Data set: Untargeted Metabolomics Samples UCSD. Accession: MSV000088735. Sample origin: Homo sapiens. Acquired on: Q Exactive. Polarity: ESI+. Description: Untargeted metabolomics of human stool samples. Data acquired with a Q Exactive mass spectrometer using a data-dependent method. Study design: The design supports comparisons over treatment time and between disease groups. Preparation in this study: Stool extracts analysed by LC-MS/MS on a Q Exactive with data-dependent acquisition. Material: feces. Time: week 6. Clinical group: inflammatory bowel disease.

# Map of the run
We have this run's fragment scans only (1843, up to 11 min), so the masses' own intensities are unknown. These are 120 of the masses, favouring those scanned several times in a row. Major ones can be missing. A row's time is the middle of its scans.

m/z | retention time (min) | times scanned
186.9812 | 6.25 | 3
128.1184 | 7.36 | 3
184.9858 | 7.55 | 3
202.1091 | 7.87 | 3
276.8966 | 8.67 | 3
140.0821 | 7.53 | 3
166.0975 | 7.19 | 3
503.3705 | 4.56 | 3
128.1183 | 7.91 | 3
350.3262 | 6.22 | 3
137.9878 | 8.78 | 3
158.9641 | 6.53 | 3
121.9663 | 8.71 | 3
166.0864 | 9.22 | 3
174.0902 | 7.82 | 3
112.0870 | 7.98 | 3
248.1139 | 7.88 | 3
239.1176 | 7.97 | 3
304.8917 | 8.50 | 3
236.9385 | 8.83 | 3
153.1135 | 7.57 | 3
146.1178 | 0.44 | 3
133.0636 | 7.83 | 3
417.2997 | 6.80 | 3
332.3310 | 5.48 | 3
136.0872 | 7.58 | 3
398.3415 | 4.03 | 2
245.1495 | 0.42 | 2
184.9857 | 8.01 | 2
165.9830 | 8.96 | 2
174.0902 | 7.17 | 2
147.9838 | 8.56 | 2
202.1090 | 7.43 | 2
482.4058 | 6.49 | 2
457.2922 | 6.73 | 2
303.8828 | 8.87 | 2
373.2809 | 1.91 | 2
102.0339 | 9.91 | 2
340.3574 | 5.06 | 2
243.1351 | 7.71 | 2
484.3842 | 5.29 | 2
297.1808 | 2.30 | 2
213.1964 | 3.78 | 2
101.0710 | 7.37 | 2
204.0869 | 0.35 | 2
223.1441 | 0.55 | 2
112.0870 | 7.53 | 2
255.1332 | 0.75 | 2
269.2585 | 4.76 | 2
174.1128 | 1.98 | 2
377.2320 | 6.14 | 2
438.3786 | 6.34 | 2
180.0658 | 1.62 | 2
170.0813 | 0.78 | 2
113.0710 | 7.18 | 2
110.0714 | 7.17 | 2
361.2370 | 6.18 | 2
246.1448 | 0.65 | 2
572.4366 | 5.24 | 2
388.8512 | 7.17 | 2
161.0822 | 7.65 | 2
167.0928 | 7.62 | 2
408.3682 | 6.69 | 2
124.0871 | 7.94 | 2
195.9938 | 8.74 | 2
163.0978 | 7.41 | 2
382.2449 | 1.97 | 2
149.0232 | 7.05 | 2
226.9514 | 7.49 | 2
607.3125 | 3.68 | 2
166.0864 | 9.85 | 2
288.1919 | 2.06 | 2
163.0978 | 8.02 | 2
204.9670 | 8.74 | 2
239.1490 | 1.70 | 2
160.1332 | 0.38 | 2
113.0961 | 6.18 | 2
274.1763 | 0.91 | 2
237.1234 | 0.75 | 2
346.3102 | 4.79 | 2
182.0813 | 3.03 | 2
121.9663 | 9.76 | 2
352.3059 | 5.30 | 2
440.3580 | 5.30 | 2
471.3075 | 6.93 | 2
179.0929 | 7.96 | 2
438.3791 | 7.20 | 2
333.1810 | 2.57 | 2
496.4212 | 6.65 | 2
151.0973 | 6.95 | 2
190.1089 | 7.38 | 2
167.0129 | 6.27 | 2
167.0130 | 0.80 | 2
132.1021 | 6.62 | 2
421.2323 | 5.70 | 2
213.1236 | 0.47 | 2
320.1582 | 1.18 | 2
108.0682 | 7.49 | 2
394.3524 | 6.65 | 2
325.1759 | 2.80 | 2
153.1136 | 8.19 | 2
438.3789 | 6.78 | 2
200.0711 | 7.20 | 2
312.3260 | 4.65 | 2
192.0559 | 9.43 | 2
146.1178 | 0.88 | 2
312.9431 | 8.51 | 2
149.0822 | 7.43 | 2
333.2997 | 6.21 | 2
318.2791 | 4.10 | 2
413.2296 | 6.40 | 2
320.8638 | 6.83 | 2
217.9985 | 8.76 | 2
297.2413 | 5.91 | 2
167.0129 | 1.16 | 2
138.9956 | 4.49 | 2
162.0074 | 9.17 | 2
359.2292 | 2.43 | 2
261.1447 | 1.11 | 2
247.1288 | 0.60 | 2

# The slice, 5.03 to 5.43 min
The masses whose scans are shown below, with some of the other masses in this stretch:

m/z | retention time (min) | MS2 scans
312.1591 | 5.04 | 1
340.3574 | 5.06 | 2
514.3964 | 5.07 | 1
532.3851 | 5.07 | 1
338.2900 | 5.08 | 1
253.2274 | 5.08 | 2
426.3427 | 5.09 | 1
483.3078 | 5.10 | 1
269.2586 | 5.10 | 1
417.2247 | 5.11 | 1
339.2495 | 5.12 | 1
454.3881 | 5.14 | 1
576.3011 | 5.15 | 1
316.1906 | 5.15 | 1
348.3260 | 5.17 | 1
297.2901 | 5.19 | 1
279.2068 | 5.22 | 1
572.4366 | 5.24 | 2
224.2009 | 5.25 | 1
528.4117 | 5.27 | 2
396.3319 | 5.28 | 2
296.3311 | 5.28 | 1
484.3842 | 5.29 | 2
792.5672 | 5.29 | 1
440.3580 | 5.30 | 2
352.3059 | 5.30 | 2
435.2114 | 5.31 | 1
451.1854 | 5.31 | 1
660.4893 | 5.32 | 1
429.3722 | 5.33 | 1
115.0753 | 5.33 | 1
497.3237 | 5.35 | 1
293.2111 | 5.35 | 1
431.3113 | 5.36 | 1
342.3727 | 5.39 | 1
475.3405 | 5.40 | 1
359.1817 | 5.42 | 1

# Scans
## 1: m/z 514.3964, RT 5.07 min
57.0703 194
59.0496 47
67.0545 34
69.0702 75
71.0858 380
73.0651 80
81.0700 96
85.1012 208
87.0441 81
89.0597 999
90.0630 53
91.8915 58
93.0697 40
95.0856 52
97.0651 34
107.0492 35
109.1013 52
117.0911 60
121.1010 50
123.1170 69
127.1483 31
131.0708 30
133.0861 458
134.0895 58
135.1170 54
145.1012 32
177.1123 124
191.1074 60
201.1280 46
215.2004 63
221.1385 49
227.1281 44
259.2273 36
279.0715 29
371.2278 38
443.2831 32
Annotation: C25H56NO9+; most likely C25H52O9 as [M+NH4]+. No structure assigned. Likely class: Organooxygen compounds.
Possible structures for C25H52O9 [M+NH4]+ (probability):
CCCCCCCCCOCCOCCOCCOCCOCCOCCOCCOCCO 46%
CC(C)CCCCCCOCCOCCOCCOCCOCCOCCOCCOCCO (in silico) 3%
none of these 51%
Assigned peaks:
57.0703 C4H9+
59.0496 C3H7O+
69.0702 C5H9+
71.0858 C5H11+
73.0651 C4H9O+
81.0700 C6H9+
85.1012 C6H13+
87.0441 C4H7O2+
89.0597 C4H9O2+
93.0697 C7H9+
95.0856 C7H11+
109.1013 C8H13+
117.0911 C6H13O2+
121.1010 C9H13+
123.1170 C9H15+
133.0861 C6H13O3+
135.1170 C10H15+
177.1123 C8H17O4+
191.1074 C12H15O2+
201.1280 C14H17O+
215.2004 C13H27O2+
221.1385 C10H21O5+
227.1281 C12H19O4+

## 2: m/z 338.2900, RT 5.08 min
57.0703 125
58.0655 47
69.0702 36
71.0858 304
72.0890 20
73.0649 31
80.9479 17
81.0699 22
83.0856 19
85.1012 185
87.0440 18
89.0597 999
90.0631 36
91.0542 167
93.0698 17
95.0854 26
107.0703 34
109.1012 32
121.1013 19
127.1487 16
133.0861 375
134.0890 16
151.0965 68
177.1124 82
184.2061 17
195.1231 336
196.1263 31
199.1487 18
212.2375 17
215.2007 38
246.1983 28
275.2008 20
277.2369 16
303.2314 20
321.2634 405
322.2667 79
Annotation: C17H40NO5+; most likely C17H36O5 as [M+NH4]+. No structure assigned. Likely class: Organooxygen compounds.
Possible structures for C17H36O5 [M+NH4]+ (probability):
2-[2-[2-(2-nonoxyethoxy)ethoxy]ethoxy]ethanol, CCCCCCCCCOCCOCCOCCOCCO 29%
2-[2-[2-[2-(7-methyloctoxy)ethoxy]ethoxy]ethoxy]ethanol, CC(C)CCCCCCOCCOCCOCCOCCO 18%
2-[2-[2-[2-(6-methyloctoxy)ethoxy]ethoxy]ethoxy]ethanol, CCC(C)CCCCCOCCOCCOCCOCCO 9%
none of these 44%
Assigned peaks:
57.0703 C4H9+
71.0858 C5H11+
85.1012 C6H13+
91.0542 C7H7+
151.0965 C6H15O4+ loss of C11H25NO
195.1231 C8H19O5+ loss of C9H21N
321.2634 C17H37O5+ loss of NH3

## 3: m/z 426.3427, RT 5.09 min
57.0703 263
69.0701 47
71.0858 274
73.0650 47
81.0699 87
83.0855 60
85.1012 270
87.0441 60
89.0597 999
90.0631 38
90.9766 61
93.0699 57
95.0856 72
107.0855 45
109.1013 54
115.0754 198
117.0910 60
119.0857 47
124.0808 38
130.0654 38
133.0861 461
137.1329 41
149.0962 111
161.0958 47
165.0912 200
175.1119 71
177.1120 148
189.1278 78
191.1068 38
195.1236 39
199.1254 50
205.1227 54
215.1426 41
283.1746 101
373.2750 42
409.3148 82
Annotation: C21H48NO7+; most likely C21H44O7 as [M+NH4]+. No structure assigned. Likely class: Organooxygen compounds.
Assigned peaks:
57.0703 C4H9+
69.0701 C5H9+
71.0858 C5H11+
73.0650 C4H9O+
81.0699 C6H9+
83.0855 C6H11+
85.1012 C6H13+
87.0441 C4H7O2+
89.0597 C4H9O2+
93.0699 C7H9+
95.0856 C7H11+
107.0855 C8H11+
109.1013 C8H13+
115.0754 C6H11O2+
117.0910 C6H13O2+
119.0857 C9H11+
133.0861 C6H13O3+
137.1329 C10H17+
149.0962 C10H13O+
161.0958 C11H13O+
165.0912 C10H13O2+
175.1119 C12H15O+
177.1120 C8H17O4+
189.1278 C13H17O+
205.1227 C13H17O2+
215.1426 C15H19O+
283.1746 C12H27O7+ loss of C9H21N
409.3148 C21H45O7+ loss of NH3

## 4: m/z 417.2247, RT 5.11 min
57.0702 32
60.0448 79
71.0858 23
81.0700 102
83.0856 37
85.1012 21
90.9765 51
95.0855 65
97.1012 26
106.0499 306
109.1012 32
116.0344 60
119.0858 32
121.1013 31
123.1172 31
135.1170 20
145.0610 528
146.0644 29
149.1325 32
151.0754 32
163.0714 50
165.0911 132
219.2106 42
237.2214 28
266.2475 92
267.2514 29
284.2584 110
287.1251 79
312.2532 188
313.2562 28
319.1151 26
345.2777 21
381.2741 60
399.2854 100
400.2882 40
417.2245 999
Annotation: Ion formula probably C22H34NaO6+. This spectrum alone may not be enough to confirm it.

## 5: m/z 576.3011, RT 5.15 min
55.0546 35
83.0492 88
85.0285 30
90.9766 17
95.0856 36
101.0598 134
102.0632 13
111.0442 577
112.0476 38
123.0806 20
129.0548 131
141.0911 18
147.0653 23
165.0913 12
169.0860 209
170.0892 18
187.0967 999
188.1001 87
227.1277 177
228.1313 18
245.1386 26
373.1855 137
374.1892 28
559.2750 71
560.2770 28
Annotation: C27H46NO12+; most likely C27H42O12 as [M+NH4]+. No structure assigned.
Assigned peaks:
83.0492 C5H7O+
101.0598 C5H9O2+
111.0442 C6H7O2+
129.0548 C6H9O3+
169.0860 C9H13O3+
187.0967 C9H15O4+
227.1277 C12H19O4+
373.1855 C18H29O8+
559.2750 C27H43O12+ loss of NH3

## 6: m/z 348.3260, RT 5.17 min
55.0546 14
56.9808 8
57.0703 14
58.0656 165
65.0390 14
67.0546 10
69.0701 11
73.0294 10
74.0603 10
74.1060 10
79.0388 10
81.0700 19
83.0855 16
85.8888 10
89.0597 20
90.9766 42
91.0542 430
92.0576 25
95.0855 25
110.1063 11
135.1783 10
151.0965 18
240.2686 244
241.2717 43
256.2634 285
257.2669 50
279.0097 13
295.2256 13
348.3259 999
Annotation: C23H42NO+; most likely C23H42NO as [M]+. No structure assigned. Likely class: Benzene and substituted derivatives.
Possible structures for C23H42NO [M]+ (probability):
CCCCCCCCCCCCC(O)C[N+](C)(C)Cc1ccccc1 (in silico) 8%
CC(O)CCCCCCCCCCCC[N+](C)(C)Cc1ccccc1 (in silico) 3%
none of these 89%
Assigned peaks:
58.0656 C3H8N+
81.0700 C6H9+
91.0542 C7H7+
95.0855 C7H11+
240.2686 C16H34N+ loss of C7H8O
256.2634 C16H34NO+ loss of C7H8
348.3259 precursor

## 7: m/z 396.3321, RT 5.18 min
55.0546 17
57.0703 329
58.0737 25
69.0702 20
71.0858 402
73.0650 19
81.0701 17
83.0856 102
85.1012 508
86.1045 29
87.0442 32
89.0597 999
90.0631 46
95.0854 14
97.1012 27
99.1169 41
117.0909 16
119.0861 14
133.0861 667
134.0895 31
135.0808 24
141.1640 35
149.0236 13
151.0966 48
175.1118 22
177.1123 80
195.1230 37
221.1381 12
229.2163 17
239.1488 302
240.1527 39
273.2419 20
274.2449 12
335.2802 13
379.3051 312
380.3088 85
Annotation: [M+NH4]+ of C20H42O6; a weak lead is 2-[2-[2-[2-(2-decoxyethoxy)ethoxy]ethoxy]ethoxy]ethanol, CCCCCCCCCCOCCOCCOCCOCCOCCO or something close to it. Likely class: Organooxygen compounds.
Assigned peaks:
57.0703 C4H9+
71.0858 C5H11+
83.0856 C6H11+
85.1012 C6H13+
89.0597 C4H9O2+
99.1169 C7H15+
133.0861 C6H13O3+
151.0966 C6H15O4+
177.1123 C8H17O4+
239.1488 C10H23O6+ loss of C10H23N
379.3051 C20H43O6+ loss of NH3

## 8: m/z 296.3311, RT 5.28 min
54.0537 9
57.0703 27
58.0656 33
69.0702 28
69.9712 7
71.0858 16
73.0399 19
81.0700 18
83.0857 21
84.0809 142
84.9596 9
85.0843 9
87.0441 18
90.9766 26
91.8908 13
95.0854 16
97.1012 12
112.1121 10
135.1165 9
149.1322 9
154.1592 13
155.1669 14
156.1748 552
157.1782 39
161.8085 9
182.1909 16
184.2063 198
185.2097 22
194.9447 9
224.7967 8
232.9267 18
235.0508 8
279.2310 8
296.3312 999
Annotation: C20H42N+; most likely C20H42N as [M]+. No structure assigned.
Assigned peaks:
57.0703 C4H9+
58.0656 C3H8N+
69.0702 C5H9+
84.0809 C5H10N+
156.1748 C10H22N+ loss of C10H20
184.2063 C12H26N+ loss of C8H16
296.3312 precursor

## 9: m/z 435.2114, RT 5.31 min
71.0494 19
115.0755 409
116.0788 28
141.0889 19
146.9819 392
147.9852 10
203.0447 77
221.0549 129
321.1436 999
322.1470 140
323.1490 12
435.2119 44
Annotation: C18H37NaO8P+; most likely C18H37O8P as [M+Na]+. No structure assigned. Likely class: Organic phosphoric acids and derivatives.
Possible structures for C18H37O8P [M+Na]+ (probability):
bis(2-butoxyethyl) 2-(4-oxobutoxy)ethyl phosphate, CCCCOCCOP(=O)(OCCOCCCC)OCCOCCCC=O 11%
CCCCOCCOP(=O)(OCCOCCCC)OCCOC(=O)CCC (in silico) 8%
CCCCOCCOP(=O)(OCCOCCCC)OCCOC(=O)C(C)C (in silico) 3%
none of these 78%
Assigned peaks:
115.0755 C6H11O2+
146.9819 C2H5NaO4P+
203.0447 C6H13NaO4P+
221.0549 C6H15NaO5P+
321.1436 C12H27NaO6P+ loss of C6H10O2
435.2119 precursor

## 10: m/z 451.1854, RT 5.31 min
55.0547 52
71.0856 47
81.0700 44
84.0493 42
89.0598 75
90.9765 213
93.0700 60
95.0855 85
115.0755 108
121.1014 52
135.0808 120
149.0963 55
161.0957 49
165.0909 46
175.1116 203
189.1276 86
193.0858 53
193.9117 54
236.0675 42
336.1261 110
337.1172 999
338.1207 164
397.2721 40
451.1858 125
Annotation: Appears at about the same time as scan 9, and together they fit one molecule, C18H37O8P, as [M+Na]+ there and [M+K]+ here. Going by this scan only: Small ions: 149.0963 C10H13O+, 135.0808 C9H11O+, 121.1014 C9H13+, 115.0755 C6H11O2+, 95.0855 C7H11+, 93.0700 C7H9+, 89.0598 C4H9O2+, 55.0547 C4H7+. No formula scored well. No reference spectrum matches.

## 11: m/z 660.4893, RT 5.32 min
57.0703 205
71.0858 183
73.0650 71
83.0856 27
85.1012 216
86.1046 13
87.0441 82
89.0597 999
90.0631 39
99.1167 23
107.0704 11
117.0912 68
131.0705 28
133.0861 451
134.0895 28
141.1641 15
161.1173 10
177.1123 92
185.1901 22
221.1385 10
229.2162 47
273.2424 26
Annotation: [M+NH4]+ of C32H66O12; a weak lead is CCCCCCCCCCOCCOCCOCCOCCOCCOCCOCCOCCOCCOCCOCCO or something close to it. Likely class: Organooxygen compounds.
Assigned peaks:
57.0703 C4H9+
71.0858 C5H11+
73.0650 C4H9O+
85.1012 C6H13+
87.0441 C4H7O2+
89.0597 C4H9O2+
117.0912 C6H13O2+
133.0861 C6H13O3+
177.1123 C8H17O4+
229.2162 C14H29O2+

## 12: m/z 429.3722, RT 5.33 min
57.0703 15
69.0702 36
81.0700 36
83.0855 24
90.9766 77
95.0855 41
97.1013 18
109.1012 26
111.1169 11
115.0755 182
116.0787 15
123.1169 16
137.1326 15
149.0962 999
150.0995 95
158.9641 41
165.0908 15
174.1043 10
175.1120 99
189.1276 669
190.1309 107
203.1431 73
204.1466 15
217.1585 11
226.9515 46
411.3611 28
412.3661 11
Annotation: Composition C29H49O2+; not identified further.
Assigned peaks:
95.0855 C7H11+
115.0755 C6H11O2+
149.0962 C10H13O+
175.1120 C12H15O+
189.1276 C13H17O+
203.1431 C14H19O+

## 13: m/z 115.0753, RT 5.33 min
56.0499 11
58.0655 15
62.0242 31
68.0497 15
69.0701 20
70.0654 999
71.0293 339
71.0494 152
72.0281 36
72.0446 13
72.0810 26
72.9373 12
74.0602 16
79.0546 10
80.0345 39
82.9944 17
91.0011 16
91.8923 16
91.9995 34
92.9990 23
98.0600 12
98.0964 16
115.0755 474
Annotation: Small ions: 71.0494 C4H7O+, 70.0654 C4H8N+. Commonly read as 70.0654 (proline immonium), though other structures fit. No formula scored well. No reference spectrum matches.

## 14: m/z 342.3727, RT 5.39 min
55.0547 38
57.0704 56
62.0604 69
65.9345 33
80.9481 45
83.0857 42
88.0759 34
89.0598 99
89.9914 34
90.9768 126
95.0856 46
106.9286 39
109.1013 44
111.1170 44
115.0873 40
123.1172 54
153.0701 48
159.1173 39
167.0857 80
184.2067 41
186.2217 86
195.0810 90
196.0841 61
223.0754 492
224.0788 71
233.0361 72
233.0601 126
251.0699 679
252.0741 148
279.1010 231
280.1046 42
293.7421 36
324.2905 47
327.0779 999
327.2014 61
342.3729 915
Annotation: Small ions: 123.1172 C9H15+, 89.0598 C4H9O2+, 62.0604 C2H8NO+, 57.0704 C4H9+. No formula scored well. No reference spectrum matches.

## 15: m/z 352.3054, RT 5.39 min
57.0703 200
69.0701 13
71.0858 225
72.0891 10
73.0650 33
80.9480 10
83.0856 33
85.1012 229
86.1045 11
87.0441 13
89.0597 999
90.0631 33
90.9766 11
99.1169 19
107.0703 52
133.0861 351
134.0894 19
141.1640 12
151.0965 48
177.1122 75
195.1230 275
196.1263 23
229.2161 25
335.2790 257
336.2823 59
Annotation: C18H42NO5+; most likely C18H38O5 as [M+NH4]+. No structure assigned. Likely class: Organooxygen compounds.
Possible structures for C18H38O5 [M+NH4]+ (probability):
2-[2-[2-(2-decoxyethoxy)ethoxy]ethoxy]ethanol, CCCCCCCCCCOCCOCCOCCOCCO 37%
2-[2-[2-[2-(8-methylnonoxy)ethoxy]ethoxy]ethoxy]ethanol, CC(C)CCCCCCCOCCOCCOCCOCCO 5%
none of these 58%
Assigned peaks:
57.0703 C4H9+
71.0858 C5H11+
85.1012 C6H13+
107.0703 C4H11O3+
151.0965 C6H15O4+
195.1230 C8H19O5+ loss of C10H23N
335.2790 C18H39O5+ loss of NH3

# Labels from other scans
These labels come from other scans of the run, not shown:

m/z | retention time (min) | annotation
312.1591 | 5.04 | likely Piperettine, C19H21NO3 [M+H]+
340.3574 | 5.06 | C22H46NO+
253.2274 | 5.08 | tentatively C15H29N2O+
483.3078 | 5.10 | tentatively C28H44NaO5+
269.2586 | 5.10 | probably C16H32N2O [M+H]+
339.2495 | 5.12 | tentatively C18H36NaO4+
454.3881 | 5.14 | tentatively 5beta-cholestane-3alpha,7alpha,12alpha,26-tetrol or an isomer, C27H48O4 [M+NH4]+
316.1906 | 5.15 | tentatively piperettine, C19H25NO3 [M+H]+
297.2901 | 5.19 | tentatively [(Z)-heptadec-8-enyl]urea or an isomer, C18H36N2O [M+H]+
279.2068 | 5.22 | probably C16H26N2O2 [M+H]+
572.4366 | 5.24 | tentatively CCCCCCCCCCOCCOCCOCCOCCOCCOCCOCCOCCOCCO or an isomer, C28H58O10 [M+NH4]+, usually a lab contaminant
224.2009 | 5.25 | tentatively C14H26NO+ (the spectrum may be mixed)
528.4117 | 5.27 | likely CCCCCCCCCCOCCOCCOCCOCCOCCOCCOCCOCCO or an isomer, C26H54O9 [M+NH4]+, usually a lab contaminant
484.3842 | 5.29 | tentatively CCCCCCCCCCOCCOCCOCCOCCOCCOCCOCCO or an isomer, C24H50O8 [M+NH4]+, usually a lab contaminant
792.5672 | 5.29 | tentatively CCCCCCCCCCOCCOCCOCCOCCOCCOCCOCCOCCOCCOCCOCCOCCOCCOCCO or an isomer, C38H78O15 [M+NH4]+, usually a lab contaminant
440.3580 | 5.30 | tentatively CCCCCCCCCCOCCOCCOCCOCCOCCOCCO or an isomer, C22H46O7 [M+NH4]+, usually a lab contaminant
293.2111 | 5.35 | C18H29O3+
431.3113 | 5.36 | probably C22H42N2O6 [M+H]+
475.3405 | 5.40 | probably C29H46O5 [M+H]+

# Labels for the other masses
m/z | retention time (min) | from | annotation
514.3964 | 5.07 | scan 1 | probably C25H52O9 [M+NH4]+
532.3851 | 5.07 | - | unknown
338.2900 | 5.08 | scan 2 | probably C17H36O5 [M+NH4]+
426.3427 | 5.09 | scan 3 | probably C21H44O7 [M+NH4]+
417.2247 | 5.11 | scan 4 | tentatively C22H34NaO6+
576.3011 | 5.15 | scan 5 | probably C27H42O12 [M+NH4]+
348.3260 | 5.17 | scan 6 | probably C23H42NO [M]+
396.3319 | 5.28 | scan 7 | tentatively 2-[2-[2-[2-(2-decoxyethoxy)ethoxy]ethoxy]ethoxy]ethanol or an isomer, C20H42O6 [M+NH4]+, usually a lab contaminant
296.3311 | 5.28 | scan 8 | probably C20H42N [M]+
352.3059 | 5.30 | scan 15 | probably C18H38O5 [M+NH4]+, in a PEG-type series, so probably a contaminant
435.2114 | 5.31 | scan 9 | probably C18H37O8P [M+Na]+
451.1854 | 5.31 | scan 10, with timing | probably [M+K]+ of the molecule that gives 435.2114 (C18H37O8P)
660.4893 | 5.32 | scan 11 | tentatively CCCCCCCCCCOCCOCCOCCOCCOCCOCCOCCOCCOCCOCCOCCO or an isomer, C32H66O12 [M+NH4]+, usually a lab contaminant
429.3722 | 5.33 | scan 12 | C29H49O2+
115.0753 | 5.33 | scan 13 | unknown
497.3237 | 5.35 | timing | probably [M+Na]+ of the molecule that gives 475.3405 (C29H46O5)
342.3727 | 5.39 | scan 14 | unknown
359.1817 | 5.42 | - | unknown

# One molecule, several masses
- At 5.31 min, 2 masses probably come from one molecule, C18H37O8P: 435.2114 [M+Na]+ and 451.1854 [M+K]+.
- At 5.40 min, 2 masses probably come from one molecule, C29H46O5: 475.3405 [M+H]+ and 497.3237 [M+Na]+.